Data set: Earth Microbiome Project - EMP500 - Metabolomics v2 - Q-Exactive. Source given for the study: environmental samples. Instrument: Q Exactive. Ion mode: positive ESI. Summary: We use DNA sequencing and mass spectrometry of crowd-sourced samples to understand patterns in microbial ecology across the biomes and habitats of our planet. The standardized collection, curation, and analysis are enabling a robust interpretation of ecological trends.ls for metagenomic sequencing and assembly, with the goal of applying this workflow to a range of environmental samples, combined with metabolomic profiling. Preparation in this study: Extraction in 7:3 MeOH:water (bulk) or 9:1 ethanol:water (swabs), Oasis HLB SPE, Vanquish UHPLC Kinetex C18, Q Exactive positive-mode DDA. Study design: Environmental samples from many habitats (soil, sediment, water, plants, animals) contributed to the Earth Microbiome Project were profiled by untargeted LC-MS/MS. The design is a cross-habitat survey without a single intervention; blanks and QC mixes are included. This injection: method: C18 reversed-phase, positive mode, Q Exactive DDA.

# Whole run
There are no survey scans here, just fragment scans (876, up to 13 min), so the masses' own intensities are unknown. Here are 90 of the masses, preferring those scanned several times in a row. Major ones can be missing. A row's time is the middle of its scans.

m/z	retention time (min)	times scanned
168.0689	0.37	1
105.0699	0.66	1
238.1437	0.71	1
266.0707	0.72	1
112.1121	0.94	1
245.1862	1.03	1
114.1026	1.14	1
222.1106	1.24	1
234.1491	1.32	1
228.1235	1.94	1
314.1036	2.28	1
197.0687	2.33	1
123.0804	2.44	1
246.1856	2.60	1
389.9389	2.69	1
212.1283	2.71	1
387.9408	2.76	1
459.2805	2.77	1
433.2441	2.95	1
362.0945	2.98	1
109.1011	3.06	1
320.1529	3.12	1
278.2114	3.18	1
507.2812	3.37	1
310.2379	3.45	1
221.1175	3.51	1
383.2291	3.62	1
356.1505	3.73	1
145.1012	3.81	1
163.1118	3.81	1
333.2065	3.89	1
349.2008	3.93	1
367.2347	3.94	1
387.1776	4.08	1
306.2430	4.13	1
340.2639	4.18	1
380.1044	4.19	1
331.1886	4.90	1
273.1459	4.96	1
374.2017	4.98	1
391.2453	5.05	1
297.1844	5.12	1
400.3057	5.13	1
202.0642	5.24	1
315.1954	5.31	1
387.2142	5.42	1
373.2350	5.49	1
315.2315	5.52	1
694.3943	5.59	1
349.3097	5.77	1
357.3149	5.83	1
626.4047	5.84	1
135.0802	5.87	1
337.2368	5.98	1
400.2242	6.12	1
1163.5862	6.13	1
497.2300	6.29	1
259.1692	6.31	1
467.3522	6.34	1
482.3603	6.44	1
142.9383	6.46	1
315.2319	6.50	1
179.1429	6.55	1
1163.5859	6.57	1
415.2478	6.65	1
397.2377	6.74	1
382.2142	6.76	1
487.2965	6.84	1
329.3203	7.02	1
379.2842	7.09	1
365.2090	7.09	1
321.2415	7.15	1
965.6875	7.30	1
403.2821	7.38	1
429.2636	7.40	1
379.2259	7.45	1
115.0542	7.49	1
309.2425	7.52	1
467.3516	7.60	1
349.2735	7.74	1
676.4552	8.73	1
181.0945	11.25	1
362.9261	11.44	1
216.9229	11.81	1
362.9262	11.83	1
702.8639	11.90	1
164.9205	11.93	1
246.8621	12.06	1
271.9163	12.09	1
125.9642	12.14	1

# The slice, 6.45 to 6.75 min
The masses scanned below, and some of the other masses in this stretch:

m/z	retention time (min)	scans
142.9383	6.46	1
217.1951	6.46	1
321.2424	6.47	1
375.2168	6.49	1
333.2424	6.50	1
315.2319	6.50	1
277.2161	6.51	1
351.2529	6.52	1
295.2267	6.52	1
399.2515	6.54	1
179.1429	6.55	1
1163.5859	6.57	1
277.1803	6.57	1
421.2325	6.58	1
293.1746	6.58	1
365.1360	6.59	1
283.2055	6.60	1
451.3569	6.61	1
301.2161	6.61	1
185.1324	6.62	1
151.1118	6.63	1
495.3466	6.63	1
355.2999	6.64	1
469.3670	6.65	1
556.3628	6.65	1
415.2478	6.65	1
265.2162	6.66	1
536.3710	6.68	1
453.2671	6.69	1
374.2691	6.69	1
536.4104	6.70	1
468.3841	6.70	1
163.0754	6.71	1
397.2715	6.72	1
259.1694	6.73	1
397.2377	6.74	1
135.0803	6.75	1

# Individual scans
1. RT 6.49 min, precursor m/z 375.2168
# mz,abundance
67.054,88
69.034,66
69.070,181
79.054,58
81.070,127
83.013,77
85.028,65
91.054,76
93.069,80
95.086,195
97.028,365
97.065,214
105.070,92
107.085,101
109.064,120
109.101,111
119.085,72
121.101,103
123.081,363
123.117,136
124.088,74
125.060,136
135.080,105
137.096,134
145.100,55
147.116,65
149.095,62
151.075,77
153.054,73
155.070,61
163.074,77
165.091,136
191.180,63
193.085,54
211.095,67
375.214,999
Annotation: Composition C22H31O5+; not identified further.
Fragment ions: 67.054: C5H7+ | 69.034: C4H5O+ | 69.070: C5H9+ | 79.054: C6H7+ | 81.070: C6H9+ | 83.013: C4H3O2+ | 85.028: C4H5O2+ | 91.054: C7H7+ | 93.069: C7H9+ | 95.086: C7H11+ | 97.028: C5H5O2+ | 97.065: C6H9O+ | 105.070: C8H9+ | 107.085: C8H11+ | 109.064: C7H9O+ | 109.101: C8H13+ | 119.085: C9H11+ | 121.101: C9H13+ | 123.081: C8H11O+ | 123.117: C9H15+ | 125.060: C7H9O2+ | 135.080: C9H11O+ | 137.096: C9H13O+ | 145.100: C11H13+ | 147.116: C11H15+ | 149.095: C10H13O+ | 151.075: C9H11O2+ | 153.054: C8H9O3+ | 155.070: C8H11O3+ | 163.074: C10H11O2+ | 165.091: C10H13O2+ | 191.180: C14H23+ | 193.085: C11H13O3+ | 375.214: C22H31O5+ precursor
Possible structures for C22H30O5 [M+H]+ (probability): 9% CCC1C(C)(c2oc(OC)c(C)c(=O)c2C)C2C3(C)C=C(C)C(OO3)C12C | 7% C=C(C(CC)OO)C1C(C)=CC2(C)C1C2(C)c1oc(OC)c(C)c(=O)c1C | 7% CCC1C(C)(c2oc(OC)c(C)c(=O)c2C)C2C3(C)OC3C3(C)OC3C12C | 77% something else

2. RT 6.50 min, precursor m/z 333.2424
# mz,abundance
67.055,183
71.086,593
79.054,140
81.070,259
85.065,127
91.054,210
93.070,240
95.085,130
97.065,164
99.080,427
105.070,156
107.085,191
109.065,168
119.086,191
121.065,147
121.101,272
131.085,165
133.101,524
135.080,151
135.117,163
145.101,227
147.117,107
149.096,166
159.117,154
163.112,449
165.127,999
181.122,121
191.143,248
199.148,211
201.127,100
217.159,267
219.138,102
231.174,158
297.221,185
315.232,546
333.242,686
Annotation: Composition C21H33O3+; not identified further.
Fragment ions: 67.055: C5H7+ | 71.086: C5H11+ | 79.054: C6H7+ | 81.070: C6H9+ | 85.065: C5H9O+ | 91.054: C7H7+ | 93.070: C7H9+ | 95.085: C7H11+ | 97.065: C6H9O+ | 99.080: C6H11O+ | 105.070: C8H9+ | 107.085: C8H11+ | 109.065: C7H9O+ | 119.086: C9H11+ | 121.065: C8H9O+ | 121.101: C9H13+ | 131.085: C10H11+ | 133.101: C10H13+ | 135.080: C9H11O+ | 135.117: C10H15+ | 145.101: C11H13+ | 147.117: C11H15+ | 149.096: C10H13O+ | 159.117: C12H15+ | 163.112: C11H15O+ | 165.127: C11H17O+ | 181.122: C11H17O2+ | 191.143: C13H19O+ | 199.148: C15H19+ | 201.127: C14H17O+ | 217.159: C15H21O+ | 219.138: C14H19O2+ | 231.174: C16H23O+ | 297.221: C21H29O+ (loss of 2 H2O) | 315.232: C21H31O2+ (loss of H2O) | 333.242: C21H33O3+ precursor

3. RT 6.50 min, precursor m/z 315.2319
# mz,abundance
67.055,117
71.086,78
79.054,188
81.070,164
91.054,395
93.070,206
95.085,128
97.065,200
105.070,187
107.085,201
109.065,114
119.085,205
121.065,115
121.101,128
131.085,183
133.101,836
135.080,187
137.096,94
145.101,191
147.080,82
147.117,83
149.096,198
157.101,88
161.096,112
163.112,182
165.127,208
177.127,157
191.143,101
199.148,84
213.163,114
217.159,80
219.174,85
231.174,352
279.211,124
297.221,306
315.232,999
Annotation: Composition C21H31O2+; not identified further.
Fragment ions: 67.055: C5H7+ | 71.086: C5H11+ | 79.054: C6H7+ | 81.070: C6H9+ | 91.054: C7H7+ | 93.070: C7H9+ | 95.085: C7H11+ | 97.065: C6H9O+ | 105.070: C8H9+ | 107.085: C8H11+ | 109.065: C7H9O+ | 119.085: C9H11+ | 121.065: C8H9O+ | 121.101: C9H13+ | 131.085: C10H11+ | 133.101: C10H13+ | 135.080: C9H11O+ | 137.096: C9H13O+ | 145.101: C11H13+ | 147.080: C10H11O+ | 147.117: C11H15+ | 149.096: C10H13O+ | 157.101: C12H13+ | 161.096: C11H13O+ | 163.112: C11H15O+ | 165.127: C11H17O+ | 177.127: C12H17O+ | 191.143: C13H19O+ | 199.148: C15H19+ | 213.163: C16H21+ | 217.159: C15H21O+ (loss of C6H10O) | 219.174: C15H23O+ (loss of C6H8O) | 231.174: C16H23O+ (loss of C5H8O) | 279.211: C21H27+ (loss of 2 H2O) | 297.221: C21H29O+ (loss of H2O) | 315.232: C21H31O2+ precursor

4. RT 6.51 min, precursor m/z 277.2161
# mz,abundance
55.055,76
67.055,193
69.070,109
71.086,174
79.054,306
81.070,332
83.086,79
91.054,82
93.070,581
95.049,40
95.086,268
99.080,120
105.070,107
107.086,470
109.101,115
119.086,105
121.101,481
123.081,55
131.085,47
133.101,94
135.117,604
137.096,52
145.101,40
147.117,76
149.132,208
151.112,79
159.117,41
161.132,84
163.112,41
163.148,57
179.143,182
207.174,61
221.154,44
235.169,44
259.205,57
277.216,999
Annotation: Composition C18H29O2+; not identified further.
Fragment ions: 55.055: C4H7+ | 67.055: C5H7+ | 69.070: C5H9+ | 71.086: C5H11+ | 79.054: C6H7+ | 81.070: C6H9+ | 83.086: C6H11+ | 91.054: C7H7+ | 93.070: C7H9+ | 95.049: C6H7O+ | 95.086: C7H11+ | 99.080: C6H11O+ | 105.070: C8H9+ | 107.086: C8H11+ | 109.101: C8H13+ | 119.086: C9H11+ | 121.101: C9H13+ | 123.081: C8H11O+ | 131.085: C10H11+ | 133.101: C10H13+ | 135.117: C10H15+ | 137.096: C9H13O+ | 145.101: C11H13+ | 147.117: C11H15+ | 149.132: C11H17+ | 151.112: C10H15O+ | 159.117: C12H15+ | 161.132: C12H17+ | 163.112: C11H15O+ | 163.148: C12H19+ | 179.143: C12H19O+ (loss of C6H10O) | 207.174: C14H23O+ (loss of C4H6O) | 221.154: C14H21O2+ (loss of C4H8) | 235.169: C15H23O2+ (loss of C3H6) | 259.205: C18H27O+ (loss of H2O) | 277.216: C18H29O2+ precursor

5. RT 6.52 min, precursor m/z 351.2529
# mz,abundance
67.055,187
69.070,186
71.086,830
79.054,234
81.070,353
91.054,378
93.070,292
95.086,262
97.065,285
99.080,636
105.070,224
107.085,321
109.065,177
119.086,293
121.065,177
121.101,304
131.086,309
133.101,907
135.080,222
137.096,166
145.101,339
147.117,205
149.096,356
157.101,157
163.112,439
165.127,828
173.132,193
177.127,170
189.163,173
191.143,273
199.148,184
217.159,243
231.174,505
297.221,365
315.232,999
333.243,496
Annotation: Composition C21H35O4+; not identified further.
Fragment ions: 67.055: C5H7+ | 69.070: C5H9+ | 71.086: C5H11+ | 79.054: C6H7+ | 81.070: C6H9+ | 91.054: C7H7+ | 93.070: C7H9+ | 95.086: C7H11+ | 97.065: C6H9O+ | 99.080: C6H11O+ | 105.070: C8H9+ | 107.085: C8H11+ | 109.065: C7H9O+ | 119.086: C9H11+ | 121.065: C8H9O+ | 121.101: C9H13+ | 131.086: C10H11+ | 133.101: C10H13+ | 135.080: C9H11O+ | 137.096: C9H13O+ | 145.101: C11H13+ | 147.117: C11H15+ | 149.096: C10H13O+ | 157.101: C12H13+ | 163.112: C11H15O+ | 165.127: C11H17O+ | 173.132: C13H17+ | 177.127: C12H17O+ | 189.163: C14H21+ | 191.143: C13H19O+ | 217.159: C15H21O+ | 231.174: C16H23O+ | 297.221: C21H29O+ (loss of 3 H2O) | 315.232: C21H31O2+ (loss of 2 H2O) | 333.243: C21H33O3+ (loss of H2O)

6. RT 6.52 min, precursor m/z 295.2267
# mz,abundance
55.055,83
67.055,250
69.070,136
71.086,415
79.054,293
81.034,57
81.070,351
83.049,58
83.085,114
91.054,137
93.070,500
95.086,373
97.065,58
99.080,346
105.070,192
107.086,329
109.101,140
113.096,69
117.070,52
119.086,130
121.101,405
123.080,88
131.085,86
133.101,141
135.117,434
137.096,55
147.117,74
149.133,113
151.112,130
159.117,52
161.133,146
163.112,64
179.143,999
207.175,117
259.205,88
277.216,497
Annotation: Likely formula C18H30O3 ([M+H]+, ion C18H31O3+).
Fragment ions: 55.055: C4H7+ | 67.055: C5H7+ | 69.070: C5H9+ | 71.086: C5H11+ | 79.054: C6H7+ | 81.034: C5H5O+ | 81.070: C6H9+ | 83.049: C5H7O+ | 83.085: C6H11+ | 91.054: C7H7+ | 93.070: C7H9+ | 95.086: C7H11+ | 97.065: C6H9O+ | 99.080: C6H11O+ | 105.070: C8H9+ | 107.086: C8H11+ | 109.101: C8H13+ | 113.096: C7H13O+ | 117.070: C9H9+ | 119.086: C9H11+ | 121.101: C9H13+ | 123.080: C8H11O+ | 131.085: C10H11+ | 133.101: C10H13+ | 135.117: C10H15+ | 137.096: C9H13O+ | 147.117: C11H15+ | 149.133: C11H17+ | 151.112: C10H15O+ | 159.117: C12H15+ | 161.133: C12H17+ | 163.112: C11H15O+ | 179.143: C12H19O+ | 207.175: C14H23O+ (loss of C4H8O2) | 259.205: C18H27O+ (loss of 2 H2O) | 277.216: C18H29O2+ (loss of H2O)

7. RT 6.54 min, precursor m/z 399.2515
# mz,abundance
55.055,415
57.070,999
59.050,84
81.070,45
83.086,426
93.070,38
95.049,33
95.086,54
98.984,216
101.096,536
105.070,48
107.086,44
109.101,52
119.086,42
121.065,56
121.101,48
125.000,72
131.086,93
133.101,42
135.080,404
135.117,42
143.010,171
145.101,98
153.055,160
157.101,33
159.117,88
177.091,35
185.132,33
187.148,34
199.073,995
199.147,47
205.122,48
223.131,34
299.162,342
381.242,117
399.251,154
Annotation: C18H39O7P, seen as [M+H]+; assigned to Tri(butoxyethyl)phosphate, CCCCOCCOP(=O)(OCCOCCCC)OCCOCCCC. Likely class: Organic phosphoric acids and derivatives.
Fragment ions: 55.055: C4H7+ | 57.070: C4H9+ from *CCCC | 59.050: C3H7O+ | 81.070: C6H9+ | 83.086: C6H11+ | 95.086: C7H11+ | 98.984: H4O4P+ | 101.096: C6H13O+ from *CCOCCCC | 105.070: C8H9+ | 107.086: C8H11+ | 109.101: C8H13+ | 119.086: C9H11+ | 121.065: C8H9O+ | 121.101: C9H13+ | 125.000: C2H6O4P+ | 131.086: C10H11+ | 133.101: C10H13+ | 135.080: C9H11O+ | 135.117: C10H15+ | 143.010: C2H8O5P+ | 145.101: C11H13+ | 153.055: C8H9O3+ | 159.117: C12H15+ | 199.073: C6H16O5P+ | 199.147: C15H19+ | 205.122: C13H17O2+ | 299.162: C12H28O6P+ from *OP(=O)(OCCOCCCC)OCCOCCCC | 399.251: C18H40O7P+ precursor
Possible structures for C18H39O7P [M+H]+ (probability): 93% Tri(butoxyethyl)phosphate, CCCCOCCOP(=O)(OCCOCCCC)OCCOCCCC | 7% something else

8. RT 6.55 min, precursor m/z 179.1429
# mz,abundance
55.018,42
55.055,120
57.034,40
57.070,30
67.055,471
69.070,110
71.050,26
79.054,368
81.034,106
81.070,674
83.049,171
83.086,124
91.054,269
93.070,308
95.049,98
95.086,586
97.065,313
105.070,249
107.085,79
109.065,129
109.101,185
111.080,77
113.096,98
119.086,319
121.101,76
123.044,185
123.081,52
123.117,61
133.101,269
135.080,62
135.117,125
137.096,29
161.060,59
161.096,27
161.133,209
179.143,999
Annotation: Composition C12H19O+; not identified further.
Fragment ions: 55.018: C3H3O+ | 55.055: C4H7+ | 57.034: C3H5O+ | 57.070: C4H9+ | 67.055: C5H7+ | 69.070: C5H9+ | 79.054: C6H7+ | 81.034: C5H5O+ (loss of C7H14) | 81.070: C6H9+ (loss of C6H10O) | 83.049: C5H7O+ (loss of C7H12) | 83.086: C6H11+ (loss of C6H8O) | 91.054: C7H7+ (loss of C5H12O) | 93.070: C7H9+ (loss of C5H10O) | 95.049: C6H7O+ (loss of C6H12) | 95.086: C7H11+ (loss of C5H8O) | 97.065: C6H9O+ (loss of C6H10) | 105.070: C8H9+ (loss of C4H10O) | 107.085: C8H11+ (loss of C4H8O) | 109.065: C7H9O+ (loss of C5H10) | 109.101: C8H13+ (loss of C4H6O) | 111.080: C7H11O+ (loss of C5H8) | 113.096: C7H13O+ (loss of C5H6) | 119.086: C9H11+ (loss of C3H8O) | 121.101: C9H13+ (loss of C3H6O) | 123.081: C8H11O+ (loss of C4H8) | 123.117: C9H15+ (loss of C3H4O) | 133.101: C10H13+ (loss of C2H6O) | 135.080: C9H11O+ (loss of C3H8) | 135.117: C10H15+ (loss of C2H4O) | 137.096: C9H13O+ (loss of C3H6) | 161.133: C12H17+ (loss of H2O) | 179.143: C12H19O+ precursor

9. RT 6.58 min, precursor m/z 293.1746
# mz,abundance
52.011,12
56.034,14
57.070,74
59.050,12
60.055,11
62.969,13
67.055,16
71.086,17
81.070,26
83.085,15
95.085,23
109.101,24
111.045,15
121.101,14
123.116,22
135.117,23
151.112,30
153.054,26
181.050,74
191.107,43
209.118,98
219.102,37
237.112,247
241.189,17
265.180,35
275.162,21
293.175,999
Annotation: Composition C17H25O4+; not identified further. A better scan would help confirm this.
Fragment ions: 57.070: C4H9+ | 59.050: C3H7O+ | 67.055: C5H7+ | 71.086: C5H11+ | 81.070: C6H9+ | 83.085: C6H11+ | 95.085: C7H11+ | 109.101: C8H13+ | 111.045: C6H7O2+ | 121.101: C9H13+ | 123.116: C9H15+ | 135.117: C10H15+ | 151.112: C10H15O+ | 153.054: C8H9O3+ | 181.050: C9H9O4+ | 191.107: C12H15O2+ | 209.118: C12H17O3+ (loss of C5H8O) | 219.102: C13H15O3+ (loss of C4H10O) | 237.112: C13H17O4+ (loss of C4H8) | 265.180: C16H25O3+ (loss of CO) | 293.175: C17H25O4+ precursor

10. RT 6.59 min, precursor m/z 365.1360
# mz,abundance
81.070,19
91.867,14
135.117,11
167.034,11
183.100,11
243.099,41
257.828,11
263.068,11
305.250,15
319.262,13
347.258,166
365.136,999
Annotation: Composition C20H22NaO5+; not identified further. This ion alone may not settle the call.

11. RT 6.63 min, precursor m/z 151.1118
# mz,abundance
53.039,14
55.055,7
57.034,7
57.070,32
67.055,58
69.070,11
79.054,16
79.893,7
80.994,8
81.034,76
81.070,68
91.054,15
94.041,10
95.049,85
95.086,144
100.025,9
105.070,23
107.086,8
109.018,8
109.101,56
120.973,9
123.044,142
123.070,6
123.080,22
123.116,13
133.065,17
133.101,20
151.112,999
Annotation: [M+H-H2O]+ of C10H16O2; best candidate, uncertain: (5-pentylfuran-2-yl)methanol, CCCCCc1ccc(CO)o1.
Fragment ions: 53.039: C4H5+ (loss of C6H10O) | 55.055: C4H7+ (loss of C6H8O) | 57.034: C3H5O+ (loss of C7H10) | 57.070: C4H9+ (loss of C6H6O) | 67.055: C5H7+ (loss of C5H8O) | 69.070: C5H9+ (loss of C5H6O) | 79.054: C6H7+ (loss of C4H8O) | 81.034: C5H5O+ (loss of C5H10) | 81.070: C6H9+ (loss of C4H6O) | 91.054: C7H7+ (loss of C3H8O) | 95.049: C6H7O+ (loss of C4H8) | 95.086: C7H11+ (loss of C3H4O) | 105.070: C8H9+ (loss of C2H6O) | 107.086: C8H11+ (loss of C2H4O) | 109.101: C8H13+ (loss of C2H2O) | 123.080: C8H11O+ (loss of C2H4) | 123.116: C9H15+ (loss of CO) | 133.101: C10H13+ (loss of H2O) | 151.112: C10H15O+ precursor
Possible structures for C10H16O2 [M+H-H2O]+ (probability): 52% (5-pentylfuran-2-yl)methanol, CCCCCc1ccc(CO)o1 | 48% something else

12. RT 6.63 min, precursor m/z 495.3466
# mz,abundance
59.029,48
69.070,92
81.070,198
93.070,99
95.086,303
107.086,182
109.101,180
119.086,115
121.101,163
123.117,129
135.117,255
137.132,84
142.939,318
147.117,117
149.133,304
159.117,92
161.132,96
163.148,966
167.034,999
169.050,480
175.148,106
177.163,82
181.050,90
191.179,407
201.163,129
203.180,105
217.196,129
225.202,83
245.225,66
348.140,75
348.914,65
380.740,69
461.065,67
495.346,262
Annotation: Ion formula probably C32H47O4+.
Fragment ions: 69.070: C5H9+ | 81.070: C6H9+ | 93.070: C7H9+ | 95.086: C7H11+ | 107.086: C8H11+ | 109.101: C8H13+ | 119.086: C9H11+ | 121.101: C9H13+ | 123.117: C9H15+ | 135.117: C10H15+ | 137.132: C10H17+ | 147.117: C11H15+ | 149.133: C11H17+ | 159.117: C12H15+ | 161.132: C12H17+ | 163.148: C12H19+ | 167.034: C8H7O4+ | 169.050: C8H9O4+ | 175.148: C13H19+ | 177.163: C13H21+ | 181.050: C9H9O4+ | 191.179: C14H23+ | 201.163: C15H21+ | 203.180: C15H23+ | 495.346: C32H47O4+ precursor

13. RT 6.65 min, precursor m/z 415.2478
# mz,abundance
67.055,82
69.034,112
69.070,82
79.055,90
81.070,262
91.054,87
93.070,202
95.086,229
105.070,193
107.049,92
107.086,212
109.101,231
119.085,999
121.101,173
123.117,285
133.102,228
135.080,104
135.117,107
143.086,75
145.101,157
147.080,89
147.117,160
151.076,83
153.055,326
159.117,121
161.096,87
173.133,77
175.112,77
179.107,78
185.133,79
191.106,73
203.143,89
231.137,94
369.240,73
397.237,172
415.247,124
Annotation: Likely formula C25H34O5 ([M+H]+, ion C25H35O5+). A better scan would help confirm this.
Fragment ions: 67.055: C5H7+ | 69.034: C4H5O+ | 69.070: C5H9+ | 79.055: C6H7+ | 81.070: C6H9+ | 91.054: C7H7+ | 93.070: C7H9+ | 95.086: C7H11+ | 105.070: C8H9+ | 107.049: C7H7O+ | 107.086: C8H11+ | 109.101: C8H13+ | 119.085: C9H11+ | 121.101: C9H13+ | 123.117: C9H15+ | 133.102: C10H13+ | 135.080: C9H11O+ | 135.117: C10H15+ | 143.086: C11H11+ | 145.101: C11H13+ | 147.080: C10H11O+ | 147.117: C11H15+ | 151.076: C9H11O2+ | 153.055: C8H9O3+ | 159.117: C12H15+ | 161.096: C11H13O+ | 173.133: C13H17+ | 175.112: C12H15O+ | 179.107: C11H15O2+ | 185.133: C14H17+ | 191.106: C12H15O2+ | 203.143: C14H19O+ | 231.137: C15H19O2+ | 397.237: C25H33O4+ (loss of H2O) | 415.247: C25H35O5+ precursor

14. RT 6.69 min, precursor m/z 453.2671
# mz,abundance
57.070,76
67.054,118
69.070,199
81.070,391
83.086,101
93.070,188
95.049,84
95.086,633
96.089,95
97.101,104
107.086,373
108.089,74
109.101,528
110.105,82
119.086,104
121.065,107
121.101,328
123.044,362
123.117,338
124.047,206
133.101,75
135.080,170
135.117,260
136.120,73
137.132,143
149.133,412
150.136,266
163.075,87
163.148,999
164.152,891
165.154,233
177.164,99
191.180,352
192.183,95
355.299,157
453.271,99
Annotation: Fragments with one fitting formula: 163.148 C12H19+, 149.133 C11H17+, 137.132 C10H17+, 135.117 C10H15+, 135.080 C9H11O+, 133.101 C10H13+, 123.117 C9H15+, 123.044 C7H7O2+, 121.101 C9H13+, 121.065 C8H9O+, 119.086 C9H11+, 109.101 C8H13+, 107.086 C8H11+, 97.101 C7H13+, 95.086 C7H11+, 95.049 C6H7O+, 93.070 C7H9+, 83.086 C6H11+, 81.070 C6H9+, 69.070 C5H9+, 67.054 C5H7+, 57.070 C4H9+.

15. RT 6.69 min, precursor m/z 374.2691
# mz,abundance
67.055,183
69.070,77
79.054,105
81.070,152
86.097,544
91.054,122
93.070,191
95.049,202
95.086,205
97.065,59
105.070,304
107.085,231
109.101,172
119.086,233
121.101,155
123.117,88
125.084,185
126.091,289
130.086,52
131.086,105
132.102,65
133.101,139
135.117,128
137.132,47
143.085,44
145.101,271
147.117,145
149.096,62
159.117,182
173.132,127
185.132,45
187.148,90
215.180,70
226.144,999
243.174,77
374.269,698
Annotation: Likely formula C23H35NO3 ([M+H]+, ion C23H36NO3+).
Fragment ions: 67.055: C5H7+ | 69.070: C5H9+ | 79.054: C6H7+ | 81.070: C6H9+ | 86.097: C5H12N+ | 91.054: C7H7+ | 93.070: C7H9+ | 95.049: C6H7O+ | 95.086: C7H11+ | 97.065: C6H9O+ | 105.070: C8H9+ | 107.085: C8H11+ | 109.101: C8H13+ | 119.086: C9H11+ | 121.101: C9H13+ | 123.117: C9H15+ | 126.091: C7H12NO+ | 130.086: C6H12NO2+ | 131.086: C10H11+ | 132.102: C6H14NO2+ | 133.101: C10H13+ | 135.117: C10H15+ | 137.132: C10H17+ | 143.085: C11H11+ | 145.101: C11H13+ | 147.117: C11H15+ | 149.096: C10H13O+ | 159.117: C12H15+ | 173.132: C13H17+ | 185.132: C14H17+ | 187.148: C14H19+ | 215.180: C16H23+ | 226.144: C12H20NO3+ | 243.174: C17H23O+ | 374.269: C23H36NO3+ precursor

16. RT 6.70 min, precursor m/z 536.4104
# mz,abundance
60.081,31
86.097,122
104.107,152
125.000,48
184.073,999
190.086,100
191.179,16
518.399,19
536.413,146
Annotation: A weak lead: LPC O-20:1, C28H58NO6P, [M+H]+.
Fragment ions: 86.097: C5H12N+ | 104.107: C5H14NO+ | 125.000: C2H6O4P+ | 184.073: C5H15NO4P+ | 190.086: C11H12NO2+ | 536.413: C28H59NO6P+ precursor

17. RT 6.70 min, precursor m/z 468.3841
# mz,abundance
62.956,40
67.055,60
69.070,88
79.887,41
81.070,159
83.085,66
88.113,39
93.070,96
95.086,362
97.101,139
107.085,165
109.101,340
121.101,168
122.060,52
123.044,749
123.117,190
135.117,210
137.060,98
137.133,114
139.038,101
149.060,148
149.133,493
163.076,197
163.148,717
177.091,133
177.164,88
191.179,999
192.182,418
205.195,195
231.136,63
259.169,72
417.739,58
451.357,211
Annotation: Precursor ion composition C31H50NO2+; no structure assigned.
Fragment ions: 67.055: C5H7+ | 69.070: C5H9+ | 81.070: C6H9+ | 83.085: C6H11+ | 93.070: C7H9+ | 95.086: C7H11+ | 97.101: C7H13+ | 107.085: C8H11+ | 109.101: C8H13+ | 121.101: C9H13+ | 122.060: C7H8NO+ | 123.044: C7H7O2+ | 123.117: C9H15+ | 135.117: C10H15+ | 137.060: C8H9O2+ | 137.133: C10H17+ | 149.060: C9H9O2+ | 149.133: C11H17+ | 163.076: C10H11O2+ | 163.148: C12H19+ | 177.091: C11H13O2+ | 177.164: C13H21+ | 191.179: C14H23+ | 205.195: C15H25+ | 259.169: C17H23O2+ | 451.357: C31H47O2+ (loss of NH3)

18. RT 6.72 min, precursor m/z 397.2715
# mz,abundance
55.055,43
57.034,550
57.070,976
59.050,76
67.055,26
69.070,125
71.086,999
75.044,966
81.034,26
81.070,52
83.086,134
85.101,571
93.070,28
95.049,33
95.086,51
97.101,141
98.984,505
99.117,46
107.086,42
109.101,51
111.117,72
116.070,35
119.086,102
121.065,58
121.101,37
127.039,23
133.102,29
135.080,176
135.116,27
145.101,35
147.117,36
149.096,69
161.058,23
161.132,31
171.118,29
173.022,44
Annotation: A weak lead: LPA O-16:0, C19H41O6P, [M+H]+.
Fragment ions: 55.055: C4H7+ | 57.034: C3H5O+ | 57.070: C4H9+ | 59.050: C3H7O+ | 69.070: C5H9+ | 71.086: C5H11+ | 75.044: C3H7O2+ | 81.070: C6H9+ | 83.086: C6H11+ | 85.101: C6H13+ | 95.086: C7H11+ | 97.101: C7H13+ | 98.984: H4O4P+ | 99.117: C7H15+ | 107.086: C8H11+ | 109.101: C8H13+ | 111.117: C8H15+ | 119.086: C9H11+ | 121.065: C8H9O+ | 135.080: C9H11O+ | 149.096: C10H13O+ | 173.022: C3H10O6P+

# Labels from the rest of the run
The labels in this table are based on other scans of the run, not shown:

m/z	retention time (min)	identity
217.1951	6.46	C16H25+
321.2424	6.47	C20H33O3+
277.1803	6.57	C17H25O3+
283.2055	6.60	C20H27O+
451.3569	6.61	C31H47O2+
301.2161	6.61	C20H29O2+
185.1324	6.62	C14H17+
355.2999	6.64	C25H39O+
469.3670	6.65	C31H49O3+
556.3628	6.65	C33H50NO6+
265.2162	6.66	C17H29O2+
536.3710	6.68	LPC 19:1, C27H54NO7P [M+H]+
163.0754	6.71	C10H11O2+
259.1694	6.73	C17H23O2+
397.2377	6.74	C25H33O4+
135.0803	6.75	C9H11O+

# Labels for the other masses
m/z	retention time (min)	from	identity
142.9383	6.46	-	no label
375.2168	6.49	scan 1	C22H31O5+
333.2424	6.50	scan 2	C21H33O3+
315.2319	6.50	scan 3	C21H31O2+
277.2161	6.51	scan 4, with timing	probably [M+H-H2O]+ of the molecule that gives 295.2267 (C18H30O3)
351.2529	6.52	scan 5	C21H35O4+
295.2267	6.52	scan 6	probably C18H30O3 [M+H]+
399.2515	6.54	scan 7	Tri(butoxyethyl)phosphate, C18H39O7P [M+H]+, usually a lab contaminant
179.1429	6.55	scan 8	C12H19O+
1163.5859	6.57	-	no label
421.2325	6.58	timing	probably [M+Na]+ of the molecule that gives 399.2515 (Tri(butoxyethyl)phosphate), usually a lab contaminant
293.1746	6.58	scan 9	probably C17H25O4+
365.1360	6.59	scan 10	probably C20H22NaO5+
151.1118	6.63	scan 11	tentatively (5-pentylfuran-2-yl)methanol, C10H16O2 [M+H-H2O]+
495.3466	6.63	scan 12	tentatively C32H47O4+
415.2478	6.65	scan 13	probably C25H34O5 [M+H]+
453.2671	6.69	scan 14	no label
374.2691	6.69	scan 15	probably C23H35NO3 [M+H]+
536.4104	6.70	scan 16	tentatively LPC O-20:1, C28H58NO6P [M+H]+
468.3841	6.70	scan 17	C31H50NO2+
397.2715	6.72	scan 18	tentatively LPA O-16:0, C19H41O6P [M+H]+

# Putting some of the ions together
- At 6.52 min, 2 masses probably come from one molecule, C18H30O3: 295.2267 [M+H]+ and 277.2161 [M+H-H2O]+.
- At 6.54 min, 2 masses probably come from one molecule, Tri(butoxyethyl)phosphate (C18H39O7P), usually a lab contaminant: 399.2515 [M+H]+ and 421.2325 [M+Na]+.